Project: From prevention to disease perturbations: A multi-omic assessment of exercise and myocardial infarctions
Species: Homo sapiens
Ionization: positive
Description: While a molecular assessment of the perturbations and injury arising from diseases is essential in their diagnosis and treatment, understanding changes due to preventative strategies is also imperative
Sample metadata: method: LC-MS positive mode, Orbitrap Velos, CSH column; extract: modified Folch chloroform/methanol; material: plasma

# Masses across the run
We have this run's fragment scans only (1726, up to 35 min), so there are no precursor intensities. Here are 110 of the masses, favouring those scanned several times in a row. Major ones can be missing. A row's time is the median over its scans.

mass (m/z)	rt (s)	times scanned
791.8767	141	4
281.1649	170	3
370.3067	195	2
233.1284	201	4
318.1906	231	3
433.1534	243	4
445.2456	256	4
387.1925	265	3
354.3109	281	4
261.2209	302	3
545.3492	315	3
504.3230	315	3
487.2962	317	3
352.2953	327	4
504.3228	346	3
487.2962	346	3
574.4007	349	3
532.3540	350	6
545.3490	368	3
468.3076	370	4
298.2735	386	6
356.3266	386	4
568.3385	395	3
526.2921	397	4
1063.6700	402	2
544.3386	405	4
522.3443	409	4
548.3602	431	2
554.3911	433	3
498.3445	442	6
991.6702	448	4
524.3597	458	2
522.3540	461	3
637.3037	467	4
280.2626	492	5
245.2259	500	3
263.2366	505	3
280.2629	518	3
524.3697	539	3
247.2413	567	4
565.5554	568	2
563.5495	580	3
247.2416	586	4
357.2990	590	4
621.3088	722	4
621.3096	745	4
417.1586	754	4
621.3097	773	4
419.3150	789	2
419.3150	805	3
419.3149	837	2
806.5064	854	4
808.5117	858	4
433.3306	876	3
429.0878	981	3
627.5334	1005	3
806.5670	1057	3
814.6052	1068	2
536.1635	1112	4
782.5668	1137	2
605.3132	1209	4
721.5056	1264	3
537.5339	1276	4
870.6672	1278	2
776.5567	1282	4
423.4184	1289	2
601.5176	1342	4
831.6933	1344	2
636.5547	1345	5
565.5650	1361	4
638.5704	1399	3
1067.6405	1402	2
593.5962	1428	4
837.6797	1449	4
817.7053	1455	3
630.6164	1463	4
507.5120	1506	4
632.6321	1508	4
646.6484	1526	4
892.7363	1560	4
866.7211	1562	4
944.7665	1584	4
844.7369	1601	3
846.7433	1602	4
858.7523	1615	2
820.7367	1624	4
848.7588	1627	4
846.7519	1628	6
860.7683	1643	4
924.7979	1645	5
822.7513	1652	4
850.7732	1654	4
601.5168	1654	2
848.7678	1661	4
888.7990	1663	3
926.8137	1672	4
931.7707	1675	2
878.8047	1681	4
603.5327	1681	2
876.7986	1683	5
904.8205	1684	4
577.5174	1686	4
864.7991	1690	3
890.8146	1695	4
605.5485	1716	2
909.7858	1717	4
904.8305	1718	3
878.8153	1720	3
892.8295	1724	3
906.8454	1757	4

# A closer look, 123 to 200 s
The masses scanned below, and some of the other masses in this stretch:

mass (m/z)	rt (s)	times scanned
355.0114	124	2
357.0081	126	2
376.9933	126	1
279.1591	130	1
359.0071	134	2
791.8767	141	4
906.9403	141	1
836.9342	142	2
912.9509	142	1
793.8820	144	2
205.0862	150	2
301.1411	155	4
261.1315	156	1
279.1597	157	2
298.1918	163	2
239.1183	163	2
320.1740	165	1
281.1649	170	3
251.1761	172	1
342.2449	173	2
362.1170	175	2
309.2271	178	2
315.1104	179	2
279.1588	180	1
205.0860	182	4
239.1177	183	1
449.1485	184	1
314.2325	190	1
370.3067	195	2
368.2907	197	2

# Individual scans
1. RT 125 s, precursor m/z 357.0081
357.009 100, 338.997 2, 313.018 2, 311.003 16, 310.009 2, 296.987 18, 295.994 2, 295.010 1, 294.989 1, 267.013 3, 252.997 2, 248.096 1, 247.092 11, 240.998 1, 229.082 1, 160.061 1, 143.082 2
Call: Losses from the precursor: CH2O2 to 311.003, C2H4O2 to 296.987. Fragments with one fitting formula: 143.082 C6H11N2O2+. No formula scored well. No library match.

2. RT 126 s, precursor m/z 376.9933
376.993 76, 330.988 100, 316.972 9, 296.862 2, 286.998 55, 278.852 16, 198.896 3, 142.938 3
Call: Losses from the precursor: CH2O2 to 330.988. Formula candidates: C13H11Cl2N2O7+, score 0.49. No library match.

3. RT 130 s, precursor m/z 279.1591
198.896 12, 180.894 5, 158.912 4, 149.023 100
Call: C16H23O4+; most likely C16H22O4 as [M+H]+. No structure assigned. Likely class: Benzene and substituted derivatives.
Peaks: m/z 149.023 C8H5O3+

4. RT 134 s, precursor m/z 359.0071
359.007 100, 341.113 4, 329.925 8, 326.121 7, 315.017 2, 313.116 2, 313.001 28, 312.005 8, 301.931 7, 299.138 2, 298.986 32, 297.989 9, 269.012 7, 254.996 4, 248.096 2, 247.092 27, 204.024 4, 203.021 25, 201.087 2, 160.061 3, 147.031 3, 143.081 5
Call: Losses from the precursor: CH2O2 to 313.001, C2H4O2 to 298.986. Fragments with one fitting formula: 143.081 C6H11N2O2+. No formula scored well. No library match.

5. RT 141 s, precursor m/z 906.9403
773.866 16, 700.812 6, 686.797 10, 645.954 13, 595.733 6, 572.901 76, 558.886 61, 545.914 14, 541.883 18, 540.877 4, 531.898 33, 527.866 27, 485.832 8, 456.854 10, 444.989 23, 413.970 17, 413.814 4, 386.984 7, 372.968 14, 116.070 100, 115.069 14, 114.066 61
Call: Fragments with one fitting formula: 116.070 C5H10NO2+, 114.066 C4H8N3O+. No formula scored well. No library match.

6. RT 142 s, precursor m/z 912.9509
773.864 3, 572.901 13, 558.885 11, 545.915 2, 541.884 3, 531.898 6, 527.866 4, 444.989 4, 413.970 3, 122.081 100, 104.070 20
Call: Fragments with one fitting formula: 122.081 C4H12NO3+, 104.070 C4H10NO2+. No formula scored well. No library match.

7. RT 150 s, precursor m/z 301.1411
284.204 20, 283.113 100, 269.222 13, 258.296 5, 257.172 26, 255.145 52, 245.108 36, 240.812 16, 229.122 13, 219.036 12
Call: Composition C16H22NaO4+; not identified further. Another ion of the same compound would help confirm this.

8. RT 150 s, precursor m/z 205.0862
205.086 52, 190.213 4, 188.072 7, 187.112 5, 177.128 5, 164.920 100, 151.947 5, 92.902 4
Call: Likely inorganic or metal-containing ion. This scan alone may not settle the call.

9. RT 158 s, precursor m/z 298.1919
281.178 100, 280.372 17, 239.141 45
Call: Best ion formula, uncertain: C18H24N3O+. This scan alone may not settle the call. Some main peaks are unassigned, so the spectrum may be mixed.

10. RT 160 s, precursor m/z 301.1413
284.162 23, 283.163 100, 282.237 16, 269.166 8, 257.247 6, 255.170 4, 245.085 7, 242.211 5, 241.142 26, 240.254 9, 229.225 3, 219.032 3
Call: Best ion formula, uncertain: C16H22NaO4+. Another ion of the same compound would help confirm this.

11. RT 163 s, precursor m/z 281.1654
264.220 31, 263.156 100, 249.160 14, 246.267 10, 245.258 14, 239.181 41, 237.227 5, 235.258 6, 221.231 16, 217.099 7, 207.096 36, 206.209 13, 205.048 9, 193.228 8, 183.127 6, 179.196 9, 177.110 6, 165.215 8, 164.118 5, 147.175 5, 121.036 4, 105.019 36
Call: Losses from the precursor: H2O to 263.156. No formula scored well. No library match.

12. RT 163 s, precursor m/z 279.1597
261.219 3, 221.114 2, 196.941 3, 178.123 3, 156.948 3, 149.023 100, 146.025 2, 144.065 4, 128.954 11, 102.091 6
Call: Best ion formula, uncertain: C16H23O4+. This scan alone may not settle the call.
Possible structures for C16H22O4 [M+H]+ (probability): Dibutyl phthalate, CCCCOC(=O)c1ccccc1C(=O)OCCCC, p=0.17; Octyl hydrogen phthalate, CCCCCCCCOC(=O)c1ccccc1C(=O)O, p=0.03; Diisobutyl phthalate, CC(C)COC(=O)c1ccccc1C(=O)OCC(C)C, p=0.03; other, p=0.77
Peaks: m/z 149.023 C8H5O3+

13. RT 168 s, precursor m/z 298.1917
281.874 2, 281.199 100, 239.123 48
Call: Best ion formula, uncertain: C18H24N3O+. This scan alone may not settle the call. Some main peaks are unassigned, so the spectrum may be mixed.

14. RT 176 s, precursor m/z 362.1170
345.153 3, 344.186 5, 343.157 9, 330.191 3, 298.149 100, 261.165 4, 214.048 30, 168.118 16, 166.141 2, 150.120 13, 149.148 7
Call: Composition C17H20N3O4S+; not identified further. This scan alone may not settle the call.

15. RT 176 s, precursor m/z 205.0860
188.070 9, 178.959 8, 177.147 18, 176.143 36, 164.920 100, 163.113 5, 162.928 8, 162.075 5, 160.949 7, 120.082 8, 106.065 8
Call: Best ion formula, uncertain: C12H13O3+. This scan alone may not settle the call.

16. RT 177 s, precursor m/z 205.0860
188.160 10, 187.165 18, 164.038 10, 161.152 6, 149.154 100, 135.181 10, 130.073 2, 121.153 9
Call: Best ion formula, uncertain: C12H13O3+. This scan alone may not settle the call. Some main peaks are unassigned, so the spectrum may be mixed.

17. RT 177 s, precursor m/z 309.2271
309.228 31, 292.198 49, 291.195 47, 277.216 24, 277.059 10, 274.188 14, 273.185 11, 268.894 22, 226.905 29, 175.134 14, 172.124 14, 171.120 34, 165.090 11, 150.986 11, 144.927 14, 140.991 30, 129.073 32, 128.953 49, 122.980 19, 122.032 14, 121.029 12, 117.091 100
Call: Best ion formula, uncertain: C15H33O6+. This scan alone may not settle the call.

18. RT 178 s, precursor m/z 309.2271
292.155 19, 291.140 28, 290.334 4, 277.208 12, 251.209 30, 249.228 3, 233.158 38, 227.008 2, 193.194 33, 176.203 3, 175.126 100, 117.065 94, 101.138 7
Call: Best ion formula, uncertain: C15H33O6+. This scan alone may not settle the call. Some main peaks are unassigned, so the spectrum may be mixed.

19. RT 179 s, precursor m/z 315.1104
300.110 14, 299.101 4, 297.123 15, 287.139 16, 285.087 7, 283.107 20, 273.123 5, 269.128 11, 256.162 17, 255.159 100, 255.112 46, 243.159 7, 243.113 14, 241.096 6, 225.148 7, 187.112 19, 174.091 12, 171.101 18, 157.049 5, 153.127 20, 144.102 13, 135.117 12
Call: Losses from the precursor: C2H8NO4P to 174.091. Fragments with one fitting formula: 153.127 C10H17O+, 144.102 C7H14NO2+, 135.117 C10H15+. No formula scored well. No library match.

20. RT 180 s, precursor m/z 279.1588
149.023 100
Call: C16H23O4+; most likely C16H22O4 as [M+H]+. No structure assigned. Likely class: Benzene and substituted derivatives.
Peaks: m/z 149.023 C8H5O3+

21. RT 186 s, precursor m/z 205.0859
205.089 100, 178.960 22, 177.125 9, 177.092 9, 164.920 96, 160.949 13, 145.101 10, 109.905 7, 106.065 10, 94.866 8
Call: Fragments with one fitting formula: 145.101 C11H13+. No formula scored well. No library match.

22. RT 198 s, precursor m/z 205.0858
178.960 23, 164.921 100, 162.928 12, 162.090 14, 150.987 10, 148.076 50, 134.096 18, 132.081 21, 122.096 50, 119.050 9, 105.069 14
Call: Best ion formula, uncertain: C12H13O3+. This scan alone may not settle the call.

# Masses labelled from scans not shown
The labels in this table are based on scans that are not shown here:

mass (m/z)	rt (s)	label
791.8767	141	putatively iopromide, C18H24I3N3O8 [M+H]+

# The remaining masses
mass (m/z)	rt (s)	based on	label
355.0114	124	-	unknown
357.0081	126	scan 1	unknown
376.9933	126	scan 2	unknown
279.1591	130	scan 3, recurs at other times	probably C16H22O4 [M+H]+ (perhaps background, or a peak's tail)
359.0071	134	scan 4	unknown
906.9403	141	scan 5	unknown
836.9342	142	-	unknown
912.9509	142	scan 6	unknown
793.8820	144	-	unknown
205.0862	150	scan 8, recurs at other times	probably an inorganic or metal-containing ion (perhaps background, or a peak's tail)
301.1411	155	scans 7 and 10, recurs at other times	probably C16H22NaO4+ (perhaps background, or a peak's tail)
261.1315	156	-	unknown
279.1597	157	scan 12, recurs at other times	tentatively C16H23O4+ (perhaps background, or a peak's tail)
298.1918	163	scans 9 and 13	tentatively C18H24N3O+ (the spectrum may be mixed)
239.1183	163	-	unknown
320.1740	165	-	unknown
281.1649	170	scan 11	unknown
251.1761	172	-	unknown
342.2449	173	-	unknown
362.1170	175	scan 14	probably C17H20N3O4S+
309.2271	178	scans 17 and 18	tentatively C15H33O6+
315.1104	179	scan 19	unknown
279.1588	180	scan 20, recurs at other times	probably C16H22O4 [M+H]+ (perhaps background, or a peak's tail)
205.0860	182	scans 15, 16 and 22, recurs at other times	tentatively C12H13O3+ (perhaps background, or a peak's tail)
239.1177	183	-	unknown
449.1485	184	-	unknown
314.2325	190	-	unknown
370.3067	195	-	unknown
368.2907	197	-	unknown